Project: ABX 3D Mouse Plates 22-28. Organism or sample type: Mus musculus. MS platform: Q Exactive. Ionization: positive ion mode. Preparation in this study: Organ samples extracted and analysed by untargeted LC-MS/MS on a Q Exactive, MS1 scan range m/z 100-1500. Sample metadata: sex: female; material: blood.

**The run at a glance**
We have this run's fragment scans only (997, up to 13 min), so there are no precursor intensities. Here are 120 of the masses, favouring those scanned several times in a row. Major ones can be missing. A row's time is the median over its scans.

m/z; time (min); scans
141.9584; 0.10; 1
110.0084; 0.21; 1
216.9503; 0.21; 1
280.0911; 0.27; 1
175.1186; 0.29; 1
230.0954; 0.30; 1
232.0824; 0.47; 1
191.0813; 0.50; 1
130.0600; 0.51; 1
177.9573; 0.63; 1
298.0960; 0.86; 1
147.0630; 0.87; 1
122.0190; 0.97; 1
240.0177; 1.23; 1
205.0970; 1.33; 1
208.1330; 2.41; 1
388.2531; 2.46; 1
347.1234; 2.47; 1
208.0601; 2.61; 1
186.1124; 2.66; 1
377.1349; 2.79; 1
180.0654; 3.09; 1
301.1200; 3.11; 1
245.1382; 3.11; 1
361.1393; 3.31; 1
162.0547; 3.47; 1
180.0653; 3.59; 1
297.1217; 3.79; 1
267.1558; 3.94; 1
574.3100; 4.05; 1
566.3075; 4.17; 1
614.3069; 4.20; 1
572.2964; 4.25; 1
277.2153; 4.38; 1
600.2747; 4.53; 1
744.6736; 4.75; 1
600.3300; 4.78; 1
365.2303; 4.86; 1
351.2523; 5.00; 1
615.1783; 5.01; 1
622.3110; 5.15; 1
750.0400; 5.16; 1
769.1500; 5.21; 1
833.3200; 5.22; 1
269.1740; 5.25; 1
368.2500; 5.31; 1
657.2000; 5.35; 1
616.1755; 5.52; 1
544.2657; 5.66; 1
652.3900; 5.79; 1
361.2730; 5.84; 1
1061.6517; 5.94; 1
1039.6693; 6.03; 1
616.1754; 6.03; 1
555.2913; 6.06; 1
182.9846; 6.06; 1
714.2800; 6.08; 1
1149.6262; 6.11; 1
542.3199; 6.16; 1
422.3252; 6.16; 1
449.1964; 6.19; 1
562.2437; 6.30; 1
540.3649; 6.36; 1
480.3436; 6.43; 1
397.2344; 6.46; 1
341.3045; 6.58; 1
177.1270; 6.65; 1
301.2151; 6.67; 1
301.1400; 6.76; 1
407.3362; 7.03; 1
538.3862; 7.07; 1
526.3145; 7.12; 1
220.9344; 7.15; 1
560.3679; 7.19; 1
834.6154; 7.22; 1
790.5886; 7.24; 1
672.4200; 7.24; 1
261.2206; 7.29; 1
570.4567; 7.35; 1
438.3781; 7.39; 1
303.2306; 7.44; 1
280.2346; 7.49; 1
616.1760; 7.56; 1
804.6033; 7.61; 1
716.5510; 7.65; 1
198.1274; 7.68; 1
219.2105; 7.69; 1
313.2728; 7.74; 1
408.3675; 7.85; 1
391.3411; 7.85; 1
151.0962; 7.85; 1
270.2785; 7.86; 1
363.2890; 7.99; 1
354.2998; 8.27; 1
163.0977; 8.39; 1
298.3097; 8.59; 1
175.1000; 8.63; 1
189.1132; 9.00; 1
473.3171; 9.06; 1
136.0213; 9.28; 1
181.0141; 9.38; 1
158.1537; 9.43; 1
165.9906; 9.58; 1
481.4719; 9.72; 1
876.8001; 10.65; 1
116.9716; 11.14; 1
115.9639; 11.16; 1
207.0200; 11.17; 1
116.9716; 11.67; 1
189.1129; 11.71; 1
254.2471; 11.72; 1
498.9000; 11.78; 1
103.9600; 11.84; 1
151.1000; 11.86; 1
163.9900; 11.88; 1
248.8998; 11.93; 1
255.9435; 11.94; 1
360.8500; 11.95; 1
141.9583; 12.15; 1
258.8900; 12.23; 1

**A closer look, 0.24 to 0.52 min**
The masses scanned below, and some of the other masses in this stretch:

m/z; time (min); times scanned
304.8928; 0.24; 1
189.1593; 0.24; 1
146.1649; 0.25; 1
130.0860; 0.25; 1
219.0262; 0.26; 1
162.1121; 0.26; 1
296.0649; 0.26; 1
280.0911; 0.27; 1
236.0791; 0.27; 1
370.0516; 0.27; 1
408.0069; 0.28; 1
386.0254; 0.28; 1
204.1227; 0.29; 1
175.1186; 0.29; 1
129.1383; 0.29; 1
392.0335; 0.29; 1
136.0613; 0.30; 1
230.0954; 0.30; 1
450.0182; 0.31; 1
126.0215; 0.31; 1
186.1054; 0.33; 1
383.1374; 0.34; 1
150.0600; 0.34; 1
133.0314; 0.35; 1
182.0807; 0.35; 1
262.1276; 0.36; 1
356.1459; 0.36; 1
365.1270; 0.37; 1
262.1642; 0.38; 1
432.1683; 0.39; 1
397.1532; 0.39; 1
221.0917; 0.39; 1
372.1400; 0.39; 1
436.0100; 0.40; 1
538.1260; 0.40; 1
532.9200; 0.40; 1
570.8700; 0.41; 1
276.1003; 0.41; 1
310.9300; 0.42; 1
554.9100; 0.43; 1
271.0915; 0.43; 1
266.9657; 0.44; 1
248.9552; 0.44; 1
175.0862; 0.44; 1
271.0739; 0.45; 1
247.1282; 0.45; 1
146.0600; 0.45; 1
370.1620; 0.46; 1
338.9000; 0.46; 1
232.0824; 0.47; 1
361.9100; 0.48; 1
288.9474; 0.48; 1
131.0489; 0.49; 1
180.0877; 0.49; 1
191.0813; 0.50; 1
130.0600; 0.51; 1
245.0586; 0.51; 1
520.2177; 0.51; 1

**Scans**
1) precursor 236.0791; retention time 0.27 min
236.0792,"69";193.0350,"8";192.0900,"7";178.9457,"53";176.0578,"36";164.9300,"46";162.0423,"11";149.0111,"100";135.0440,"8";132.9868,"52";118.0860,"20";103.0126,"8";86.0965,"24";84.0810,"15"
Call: Losses from the precursor: C2H4O2 to 176.0578. Fragments with one fitting formula: 118.0860 C5H12NO2+, 86.0965 C5H12N+, 84.0810 C5H10N+. Often a marker: 86.0965 (leucine or isoleucine immonium), 84.0810 (lysine or pipecolate immonium); isomers are possible. No confident formula. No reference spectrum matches.

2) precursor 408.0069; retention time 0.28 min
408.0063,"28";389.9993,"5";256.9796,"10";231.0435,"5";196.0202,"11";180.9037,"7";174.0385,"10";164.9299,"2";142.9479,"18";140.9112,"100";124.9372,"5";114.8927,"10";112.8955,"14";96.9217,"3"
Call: Ion formula probably C10H13KN5NaO7P+. This ion alone may not settle the call. Much of the strong signal is not assigned to this ion.

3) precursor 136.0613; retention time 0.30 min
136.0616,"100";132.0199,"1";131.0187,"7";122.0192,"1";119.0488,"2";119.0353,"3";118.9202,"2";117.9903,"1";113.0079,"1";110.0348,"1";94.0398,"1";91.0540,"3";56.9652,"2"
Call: Ion formula C5H6N5+; adduct and structure open.

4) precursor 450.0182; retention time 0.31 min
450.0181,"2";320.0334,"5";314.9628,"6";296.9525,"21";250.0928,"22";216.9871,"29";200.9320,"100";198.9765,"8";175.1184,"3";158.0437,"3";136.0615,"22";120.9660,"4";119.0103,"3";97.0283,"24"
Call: Putatively Adenosine 5'-diphosphate (C10H15N5O10P2, [M+Na]+): Nc1ncnc2c1ncn2C1OC(COP(=O)(O)OP(=O)(O)O)C(O)C1O. Class: Nucleosides, nucleotides, and analogues > Purine nucleotides.
Fragment ions: 450.0181 C10H15N5NaO10P2+ (precursor) | 216.9871 C5H7NaO6P+ | 198.9765 C5H5NaO5P+ | 136.0615 C5H6N5+ protonated adenine | 119.0103 C5H4NaO2+ | 97.0283 C5H5O2+

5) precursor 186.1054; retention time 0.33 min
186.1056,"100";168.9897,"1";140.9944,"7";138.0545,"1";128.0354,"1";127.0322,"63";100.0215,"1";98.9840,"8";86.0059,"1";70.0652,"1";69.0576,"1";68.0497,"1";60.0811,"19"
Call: Ion formula C8H16N3S+; adduct and structure open. Possibly formed in the source. Confidence 1.00.
Fragment ions: 186.1056 C8H16N3S+ (precursor) | 127.0322 C5H7N2S+ (C3H9N lost) | 60.0811 C3H10N+

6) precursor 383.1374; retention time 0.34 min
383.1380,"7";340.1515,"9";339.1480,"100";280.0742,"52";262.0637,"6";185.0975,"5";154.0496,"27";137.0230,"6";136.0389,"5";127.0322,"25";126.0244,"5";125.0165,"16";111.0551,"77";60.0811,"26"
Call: Ion C16H23N4O5S+, likely [M+H]+ of C16H22N4O5S; structure open. Confidence 0.74. Class: Lactams.
Fragment ions: 383.1380 C16H23N4O5S+ (precursor) | 339.1480 C15H23N4O3S+ (CO2 lost) | 280.0742 C12H14N3O3S+ | 262.0637 C12H12N3O2S+ | 154.0496 C7H8NO3+ | 137.0230 C7H5O3+ | 136.0389 C7H6NO2+ | 127.0322 C5H7N2S+ | 125.0165 C5H5N2S+ | 111.0551 C5H7N2O+ | 60.0811 C3H10N+

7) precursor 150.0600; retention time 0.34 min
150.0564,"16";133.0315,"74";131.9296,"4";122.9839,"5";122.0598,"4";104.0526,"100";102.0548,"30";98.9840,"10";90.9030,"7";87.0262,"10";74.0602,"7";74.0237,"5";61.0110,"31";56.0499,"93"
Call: Ion C5H12NO2S+, likely [M+H]+ of C5H11NO2S; structure open. Confidence 0.85. Class: Carboxylic acids and derivatives.
Ranked candidates for C5H11NO2S [M+H]+: Methionine, CSCCC(N)C(=O)O 15% | not listed 85%
Fragment ions: 150.0564 C5H12NO2S+ (precursor) | 133.0315 C5H9O2S+ (NH3 lost) | 104.0526 C4H10NS+ (CH2O2 lost) | 102.0548 C4H8NO2+ (CH4S lost) | 87.0262 C4H7S+ (CH5NO2 lost) | 74.0602 C3H8NO+ (C2H4OS lost) | 74.0237 C2H4NO2+ (C3H8S lost) | 61.0110 C2H5S+ (C3H7NO2 lost) | 56.0499 C3H6N+ (C2H6O2S lost)

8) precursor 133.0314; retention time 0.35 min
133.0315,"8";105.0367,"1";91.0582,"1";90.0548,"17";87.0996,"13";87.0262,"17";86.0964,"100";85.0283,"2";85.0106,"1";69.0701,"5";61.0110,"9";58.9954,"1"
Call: Losses from the precursor: CH2O2 to 87.0262. No confident formula. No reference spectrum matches.

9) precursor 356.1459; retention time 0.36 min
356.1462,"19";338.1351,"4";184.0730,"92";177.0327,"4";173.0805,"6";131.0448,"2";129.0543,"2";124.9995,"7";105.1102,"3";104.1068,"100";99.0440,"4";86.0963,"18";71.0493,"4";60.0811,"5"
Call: Tentatively the lipid LPC 5:1;O (C13H26NO8P, [M+H]+). Confidence 0.90.
Fragment ions: 356.1462 C13H27NO8P+ (precursor) | 184.0730 C5H15NO4P+ | 173.0805 C8H13O4+ | 124.9995 C2H6O4P+ | 104.1068 C5H14NO+ | 86.0963 C5H12N+ | 60.0811 C3H10N+

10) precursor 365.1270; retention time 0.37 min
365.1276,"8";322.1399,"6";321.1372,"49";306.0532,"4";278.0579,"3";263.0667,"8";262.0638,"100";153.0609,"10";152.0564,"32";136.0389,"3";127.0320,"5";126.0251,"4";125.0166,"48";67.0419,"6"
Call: Ion formula probably C16H21N4O4S+. Confidence 0.82.
Ranked candidates for C16H21N4O4S [M]+: C[N+](C)(C)C(Cc1cnc(SCc2ccc([N+](=O)[O-])cc2)[nH]1)C(=O)O (in silico) 20% | not listed 80%
Fragment ions: 365.1276 C16H21N4O4S+ (precursor) | 321.1372 C15H21N4O2S+ (CO2 lost) | 306.0532 C13H12N3O4S+ (C3H9N lost) | 262.0638 C12H12N3O2S+ | 127.0320 C5H7N2S+ | 125.0166 C5H5N2S+

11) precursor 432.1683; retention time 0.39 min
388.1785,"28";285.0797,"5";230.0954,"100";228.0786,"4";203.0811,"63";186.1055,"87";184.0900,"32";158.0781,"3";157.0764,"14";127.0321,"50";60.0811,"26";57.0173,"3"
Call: Losses from the precursor: CO2 to 388.1785. Fragments with one fitting formula: 157.0764 C10H9N2+, 60.0811 C3H10N+. No confident formula. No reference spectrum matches.

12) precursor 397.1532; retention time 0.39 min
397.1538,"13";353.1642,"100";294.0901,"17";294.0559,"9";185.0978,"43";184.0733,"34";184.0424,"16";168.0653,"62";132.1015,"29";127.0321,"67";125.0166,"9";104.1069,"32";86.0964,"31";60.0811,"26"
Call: Losses from the precursor: CO2 to 353.1642. Fragments with one fitting formula: 168.0653 C8H10NO3+, 132.1015 C6H14NO2+, 104.1069 C5H14NO+, 86.0964 C5H12N+, 60.0811 C3H10N+. Often a marker: 104.1069 (choline); isomers are possible. Tentative formulas, best first: C17H25N4O5S+ 0.18. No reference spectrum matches.

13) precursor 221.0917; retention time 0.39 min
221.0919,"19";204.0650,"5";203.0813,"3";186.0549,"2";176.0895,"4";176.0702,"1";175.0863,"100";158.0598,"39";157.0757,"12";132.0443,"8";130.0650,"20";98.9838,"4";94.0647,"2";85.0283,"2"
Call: Tentatively Oxindolylalanine, NC(CC1C(=O)Nc2ccccc21)C(=O)O (C11H12N2O3, [M+H]+). Confidence 0.64. Class: Indoles and derivatives.
Ranked candidates for C11H12N2O3 [M+H]+: Oxindolylalanine, NC(CC1C(=O)Nc2ccccc21)C(=O)O 64% | O=C(O)C1CC2c3ccccc3NOC2N1 4% | 2-(3-amino-2-oxo-3,4-dihydro-1H-quinolin-4-yl)acetic acid, NC1C(=O)Nc2ccccc2C1CC(=O)O 4% | O=C(O)C1CC2(O)c3ccccc3NC2N1 3% | not listed 25%
Fragment ions: 221.0919 C11H13N2O3+ (precursor) | 204.0650 C11H10NO3+ (NH3 lost) | 175.0863 C10H11N2O+ (CH2O2 lost) | 158.0598 C10H8NO+ (CH5NO2 lost) | 157.0757 C10H9N2+ (CH2O2 + H2O lost) | 132.0443 C8H6NO+ (C3H7NO2 lost) | 130.0650 C9H8N+ (C2H5NO3 lost)

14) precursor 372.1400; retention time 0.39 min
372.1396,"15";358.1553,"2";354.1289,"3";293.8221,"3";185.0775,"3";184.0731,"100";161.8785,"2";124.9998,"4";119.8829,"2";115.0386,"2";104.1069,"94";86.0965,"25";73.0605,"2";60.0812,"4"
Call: Ion C13H27NO9P+, likely [M+H]+ of C13H26NO9P; structure open. Confidence 0.97. Class: Glycerophospholipids.
Fragment ions: 372.1396 C13H27NO9P+ (precursor) | 184.0731 C5H15NO4P+ | 104.1069 C5H14NO+ | 86.0965 C5H12N+ | 60.0812 C3H10N+

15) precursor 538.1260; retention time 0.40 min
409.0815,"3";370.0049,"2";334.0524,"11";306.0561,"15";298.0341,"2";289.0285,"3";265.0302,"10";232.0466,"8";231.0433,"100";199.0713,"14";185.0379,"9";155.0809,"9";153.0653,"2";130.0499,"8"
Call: Ion C18H28N5O10S2+, likely [M+H]+ of C18H27N5O10S2; structure open. Confidence 0.90. Class: Carboxylic acids and derivatives.
Fragment ions: 199.0713 C8H11N2O4+ | 155.0809 C7H11N2O2+ | 130.0499 C5H8NO3+

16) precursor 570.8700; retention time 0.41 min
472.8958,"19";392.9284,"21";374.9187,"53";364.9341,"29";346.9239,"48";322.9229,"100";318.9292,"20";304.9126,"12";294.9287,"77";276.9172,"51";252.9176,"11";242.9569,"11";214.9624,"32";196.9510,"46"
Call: Reads as inorganic or metal-containing ion. Confidence 0.65.

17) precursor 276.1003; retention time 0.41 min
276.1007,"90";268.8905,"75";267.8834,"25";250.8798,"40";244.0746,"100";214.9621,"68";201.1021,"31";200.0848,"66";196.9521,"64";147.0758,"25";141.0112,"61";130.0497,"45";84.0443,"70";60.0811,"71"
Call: Losses from the precursor: CH4O to 244.0746. Fragments with one fitting formula: 147.0758 C5H11N2O3+, 130.0497 C5H8NO3+, 84.0443 C4H6NO+, 60.0811 C3H10N+. Often a marker: 84.0443 (glutamate or glutamine fragment); isomers are possible. No confident formula. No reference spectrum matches.

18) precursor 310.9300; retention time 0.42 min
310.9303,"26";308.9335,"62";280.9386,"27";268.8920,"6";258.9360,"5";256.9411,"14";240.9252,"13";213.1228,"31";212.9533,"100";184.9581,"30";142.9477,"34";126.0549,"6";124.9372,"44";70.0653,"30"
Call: Reads as inorganic or metal-containing ion. Confidence 0.80.

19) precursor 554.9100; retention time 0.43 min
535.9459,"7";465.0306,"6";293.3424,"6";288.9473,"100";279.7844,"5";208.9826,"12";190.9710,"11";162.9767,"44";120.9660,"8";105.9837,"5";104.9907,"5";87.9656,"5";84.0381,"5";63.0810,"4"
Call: Reads as inorganic or metal-containing ion. Confidence 0.65.

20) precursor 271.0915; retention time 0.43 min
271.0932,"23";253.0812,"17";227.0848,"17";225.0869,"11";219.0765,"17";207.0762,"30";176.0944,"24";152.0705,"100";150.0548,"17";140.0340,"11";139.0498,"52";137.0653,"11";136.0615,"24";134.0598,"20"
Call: Ion formula probably C11H15N2O6+. Confidence 0.69.
Ranked candidates for C11H14N2O6 [M+H]+: 1 Beta-ribofuranosylpyridin-4-one 3-carboxamide, NC(=O)c1cn(C2OC(CO)C(O)C2O)ccc1=O 7% | O=C(NC1OC(CO)C(O)C1O)c1ncccc1O (in silico) 4% | Clitidine, N=c1ccn(C2OC(CO)C(O)C2O)cc1C(=O)O 3% | not listed 86%
Fragment ions: 271.0932 C11H15N2O6+ (precursor) | 253.0812 C11H13N2O5+ (H2O lost) | 225.0869 C10H13N2O4+ (CH2O2 lost) | 207.0762 C10H11N2O3+ (CH2O2 + H2O lost) | 176.0944 C10H12N2O+• | 152.0705 C8H10NO2+ | 150.0548 C8H8NO2+ | 140.0340 C6H6NO3+ | 139.0498 C6H7N2O2+ | 134.0598 C8H8NO+

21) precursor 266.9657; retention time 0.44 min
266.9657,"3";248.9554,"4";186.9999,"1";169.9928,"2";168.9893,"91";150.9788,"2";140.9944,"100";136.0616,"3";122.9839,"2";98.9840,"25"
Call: Likely 2,3-Bisphosphoglyceric acid, O=C(O)C(COP(=O)(O)O)OP(=O)(O)O (C3H8O10P2, [M+H]+). Confidence 0.77. Class: Organic phosphonic acids and derivatives.
Ranked candidates for C3H8O10P2 [M+H]+: 2,3-Bisphosphoglyceric acid, O=C(O)C(COP(=O)(O)O)OP(=O)(O)O 77% | 1,3-Bisphosphoglyceric acid, O=C(OP(=O)(O)O)C(O)COP(=O)(O)O 9% | (1,2-dihydroxy-3-oxo-3-phosphonooxypropyl)phosphonic acid, O=C(OP(=O)(O)O)C(O)C(O)P(=O)(O)O 3% | not listed 11%
Fragment ions: 266.9657 C3H9O10P2+ (precursor) | 248.9554 C3H7O9P2+ (H2O lost) | 168.9893 C3H6O6P+ (H3PO4 lost) | 140.9944 C2H6O5P+ | 98.9840 H4O4P+

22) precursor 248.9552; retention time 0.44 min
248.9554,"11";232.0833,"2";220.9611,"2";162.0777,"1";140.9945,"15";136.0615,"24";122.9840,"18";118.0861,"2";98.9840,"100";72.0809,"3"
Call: Appears at about the same time as scan 21, and the two masses fit one molecule, C3H8O10P2, as [M+H]+ there and [M+H-H2O]+ here. The ion is then C3H7O9P2+.
Ranked candidates: 1,3-Bisphosphoglyceric acid, O=C(OP(=O)(O)O)C(O)COP(=O)(O)O as [M+H-H2O]+ 8% | 2,3-Bisphosphoglyceric acid, O=C(O)C(COP(=O)(O)O)OP(=O)(O)O as [M+H-H2O]+ 7% | 2-[hydroxy(phosphonooxy)phosphoryl]oxyprop-2-enoic acid, C=C(OP(=O)(O)OP(=O)(O)O)C(=O)O as [M+H]+ 6% | C=C(OP(=O)(O)O)C(=O)OP(=O)(O)O as [M+H]+ (in silico) 3% | phosphono 3-hydroxy-2-phosphonooxypropanoate, O=C(OP(=O)(O)O)C(CO)OP(=O)(O)O as [M+H-H2O]+ 3% | not listed 73%
Fragment ions: 248.9554 C3H7O9P2+ (precursor) | 140.9945 C2H6O5P+ | 122.9840 C2H4O4P+ | 98.9840 H4O4P+

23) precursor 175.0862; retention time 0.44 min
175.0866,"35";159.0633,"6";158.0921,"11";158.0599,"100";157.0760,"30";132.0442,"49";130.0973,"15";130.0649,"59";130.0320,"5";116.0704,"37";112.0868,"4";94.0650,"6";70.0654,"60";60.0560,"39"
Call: Ion formula C10H11N2O+; adduct and structure open. Possibly formed in the source. Confidence 0.99.
Fragment ions: 175.0866 C10H11N2O+ (precursor) | 158.0599 C10H8NO+ (NH3 lost) | 157.0760 C10H9N2+ (H2O lost) | 132.0442 C8H6NO+ (C2H5N lost) | 130.0649 C9H8N+ (CH3NO lost) | 94.0650 C6H8N+ (C4H3NO lost) | 70.0654 C4H8N+

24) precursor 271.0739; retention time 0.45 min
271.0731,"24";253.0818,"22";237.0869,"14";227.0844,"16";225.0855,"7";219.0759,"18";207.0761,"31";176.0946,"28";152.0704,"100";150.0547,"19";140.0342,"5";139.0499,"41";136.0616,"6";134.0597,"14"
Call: Ion formula probably C11H15N2O4S+. Confidence 0.62.
Ranked candidates for C11H14N2O4S [M+H]+: Cc1ncc(CO)c(C2NC(C(=O)O)CS2)c1O 50% | not listed 50%
Fragment ions: 271.0731 C11H15N2O4S+ (precursor) | 237.0869 C11H13N2O4+ (H2S lost) | 227.0844 C10H15N2O2S+ (CO2 lost) | 219.0759 C11H11N2O3+ | 207.0761 C10H11N2O3+ (CH4OS lost) | 176.0946 C10H12N2O+• | 152.0704 C8H10NO2+ | 150.0547 C8H8NO2+ | 140.0342 C6H6NO3+ | 139.0499 C6H7N2O2+ | 134.0597 C8H8NO+

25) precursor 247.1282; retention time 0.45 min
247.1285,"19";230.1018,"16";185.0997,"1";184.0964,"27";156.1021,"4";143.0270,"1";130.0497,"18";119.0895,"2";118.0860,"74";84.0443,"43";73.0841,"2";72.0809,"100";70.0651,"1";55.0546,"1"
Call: Likely gamma-glutamylvaline, CC(C)C(NC(=O)CCC(N)C(=O)O)C(=O)O (C10H18N2O5, [M+H]+). Confidence 0.71. Class: Carboxylic acids and derivatives.
Ranked candidates for C10H18N2O5 [M+H]+: gamma-glutamylvaline, CC(C)C(NC(=O)CCC(N)C(=O)O)C(=O)O 71% | 2-amino-5-[[(1S)-1-carboxybutyl]amino]-5-oxopentanoic acid, CCCC(NC(=O)CCC(N)C(=O)O)C(=O)O 4% | not listed 25%
Fragment ions: 247.1285 C10H19N2O5+ (precursor) | 230.1018 C10H16NO5+ (NH3 lost) | 184.0964 C9H14NO3+ (CH5NO2 lost) | 130.0497 C5H8NO3+ (piece *C(=O)CCC(N)C(=O)O) | 118.0860 C5H12NO2+ (piece *NC(C(=O)O)C(C)C) | 84.0443 C4H6NO+ | 72.0809 C4H10N+ valine immonium

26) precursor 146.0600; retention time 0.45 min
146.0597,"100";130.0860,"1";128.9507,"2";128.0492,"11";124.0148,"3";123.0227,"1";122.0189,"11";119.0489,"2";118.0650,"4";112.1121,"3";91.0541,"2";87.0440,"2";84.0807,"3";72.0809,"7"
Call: Ion formula C9H8NO+; adduct and structure open.

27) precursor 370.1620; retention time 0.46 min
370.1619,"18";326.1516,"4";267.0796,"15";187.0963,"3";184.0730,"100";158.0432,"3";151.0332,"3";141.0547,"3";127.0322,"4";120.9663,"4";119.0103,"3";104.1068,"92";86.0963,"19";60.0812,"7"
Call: Tentatively the lipid LPC 6:1;O (C14H28NO8P, [M+H]+). Confidence 0.85.
Fragment ions: 370.1619 C14H29NO8P+ (precursor) | 184.0730 C5H15NO4P+ | 104.1068 C5H14NO+ | 86.0963 C5H12N+ | 60.0812 C3H10N+

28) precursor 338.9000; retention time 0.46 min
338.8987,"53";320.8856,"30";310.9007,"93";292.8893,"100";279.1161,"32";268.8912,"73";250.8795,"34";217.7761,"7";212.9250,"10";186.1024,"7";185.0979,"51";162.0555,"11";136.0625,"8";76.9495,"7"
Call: Reads as inorganic or metal-containing ion. Confidence 0.65.

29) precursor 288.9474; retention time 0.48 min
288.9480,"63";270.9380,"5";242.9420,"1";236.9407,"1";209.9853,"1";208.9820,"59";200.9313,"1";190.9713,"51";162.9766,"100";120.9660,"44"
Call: Comes out with scan 21, and the two masses fit one molecule, C3H8O10P2, as [M+H]+ there and [M+Na]+ here. Tentatively 2,3-Bisphosphoglyceric acid, O=C(O)C(COP(=O)(O)O)OP(=O)(O)O (C3H8O10P2, [M+Na]+). Confidence 0.60.
Ranked candidates for C3H8O10P2 [M+Na]+: 2,3-Bisphosphoglyceric acid, O=C(O)C(COP(=O)(O)O)OP(=O)(O)O 60% | 1,3-Bisphosphoglyceric acid, O=C(OP(=O)(O)O)C(O)COP(=O)(O)O 24% | O=C(O)C(O)COP(=O)(O)OP(=O)(O)O 4% | phosphono 3-hydroxy-2-phosphonooxypropanoate, O=C(OP(=O)(O)O)C(CO)OP(=O)(O)O 4% | not listed 8%
Fragment ions: 288.9480 C3H8NaO10P2+ (precursor) | 270.9380 C3H6NaO9P2+ (H2O lost) | 208.9820 C3H7NaO7P+ (HPO3 lost) | 190.9713 C3H5NaO6P+ (H3PO4 lost) | 162.9766 C2H5NaO5P+

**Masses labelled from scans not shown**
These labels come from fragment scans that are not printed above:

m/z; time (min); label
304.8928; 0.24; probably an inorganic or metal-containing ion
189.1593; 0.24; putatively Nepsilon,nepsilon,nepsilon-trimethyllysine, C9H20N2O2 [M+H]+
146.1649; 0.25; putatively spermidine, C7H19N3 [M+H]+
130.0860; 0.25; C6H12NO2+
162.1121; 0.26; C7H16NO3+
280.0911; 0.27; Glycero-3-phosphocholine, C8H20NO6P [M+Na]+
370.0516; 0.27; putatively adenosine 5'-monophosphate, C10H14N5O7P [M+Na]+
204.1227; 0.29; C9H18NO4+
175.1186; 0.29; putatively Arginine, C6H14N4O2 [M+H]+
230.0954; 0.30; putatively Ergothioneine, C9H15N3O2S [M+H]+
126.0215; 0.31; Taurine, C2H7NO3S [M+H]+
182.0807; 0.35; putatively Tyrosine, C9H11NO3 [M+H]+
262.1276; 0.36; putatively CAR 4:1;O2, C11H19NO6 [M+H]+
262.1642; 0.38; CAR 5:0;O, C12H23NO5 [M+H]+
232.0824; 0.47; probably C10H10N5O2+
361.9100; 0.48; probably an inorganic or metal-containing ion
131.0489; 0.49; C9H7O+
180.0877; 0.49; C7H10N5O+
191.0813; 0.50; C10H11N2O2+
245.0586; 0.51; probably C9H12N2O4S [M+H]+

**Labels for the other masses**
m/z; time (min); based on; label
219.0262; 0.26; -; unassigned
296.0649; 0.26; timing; probably [M+K]+ of the molecule that gives 280.0911 (Glycero-3-phosphocholine)
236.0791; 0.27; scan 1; unassigned
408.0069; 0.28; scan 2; tentatively C10H13KN5NaO7P+ (the spectrum may be mixed)
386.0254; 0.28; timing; probably [M+K]+ of the molecule that gives 370.0516 (putatively adenosine 5'-monophosphate)
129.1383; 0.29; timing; probably [M+H-NH3]+ of the molecule that gives 146.1649 (putatively spermidine)
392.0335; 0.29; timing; probably [M+2Na-H]+ of the molecule that gives 370.0516 (putatively adenosine 5'-monophosphate)
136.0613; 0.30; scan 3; probably C5H6N5+
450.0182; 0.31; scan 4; putatively Adenosine 5'-diphosphate, C10H15N5O10P2 [M+Na]+
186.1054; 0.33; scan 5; C8H16N3S+
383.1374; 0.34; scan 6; probably C16H22N4O5S [M+H]+
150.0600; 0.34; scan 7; probably C5H11NO2S [M+H]+
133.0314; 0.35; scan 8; unassigned
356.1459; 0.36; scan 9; tentatively LPC 5:1;O, C13H26NO8P [M+H]+
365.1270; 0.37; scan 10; tentatively C16H21N4O4S+
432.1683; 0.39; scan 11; unassigned
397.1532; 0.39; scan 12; unassigned
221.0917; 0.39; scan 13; tentatively Oxindolylalanine, C11H12N2O3 [M+H]+
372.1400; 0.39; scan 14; probably C13H26NO9P [M+H]+
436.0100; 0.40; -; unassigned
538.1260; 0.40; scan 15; probably C18H27N5O10S2 [M+H]+
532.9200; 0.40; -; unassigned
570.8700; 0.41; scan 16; probably an inorganic or metal-containing ion
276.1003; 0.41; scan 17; unassigned
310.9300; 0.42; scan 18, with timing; probably [M+2Na-H]+ of the molecule that gives 266.9657 (likely 2,3-Bisphosphoglyceric acid)
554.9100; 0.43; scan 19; probably an inorganic or metal-containing ion
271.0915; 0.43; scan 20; tentatively C11H15N2O6+
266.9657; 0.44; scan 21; likely 2,3-Bisphosphoglyceric acid, C3H8O10P2 [M+H]+
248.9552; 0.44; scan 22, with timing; probably [M+H-H2O]+ of the molecule that gives 266.9657 (likely 2,3-Bisphosphoglyceric acid)
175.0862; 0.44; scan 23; C10H11N2O+
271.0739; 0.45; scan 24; tentatively C11H15N2O4S+
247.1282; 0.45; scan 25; likely gamma-glutamylvaline, C10H18N2O5 [M+H]+
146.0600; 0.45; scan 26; probably C9H8NO+
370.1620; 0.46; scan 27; tentatively LPC 6:1;O, C14H28NO8P [M+H]+
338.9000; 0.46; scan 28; probably an inorganic or metal-containing ion
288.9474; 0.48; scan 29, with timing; probably [M+Na]+ of the molecule that gives 266.9657 (likely 2,3-Bisphosphoglyceric acid)
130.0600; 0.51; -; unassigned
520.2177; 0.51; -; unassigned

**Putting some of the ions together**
- At 0.25 min, 2 masses probably come from one molecule, putatively spermidine (C7H19N3): 146.1649 [M+H]+ and 129.1383 [M+H-NH3]+.
- At 0.27 min, 2 masses probably come from one molecule, Glycero-3-phosphocholine (C8H20NO6P): 280.0911 [M+Na]+ and 296.0649 [M+K]+.
- At 0.27 min, 3 masses probably come from one molecule, putatively adenosine 5'-monophosphate (C10H14N5O7P): 370.0516 [M+Na]+, 386.0254 [M+K]+ and 392.0335 [M+2Na-H]+.
- At 0.44 min, 4 masses probably come from one molecule, likely 2,3-Bisphosphoglyceric acid (C3H8O10P2): 266.9657 [M+H]+, 288.9474 [M+Na]+, 248.9552 [M+H-H2O]+ and 310.9300 [M+2Na-H]+.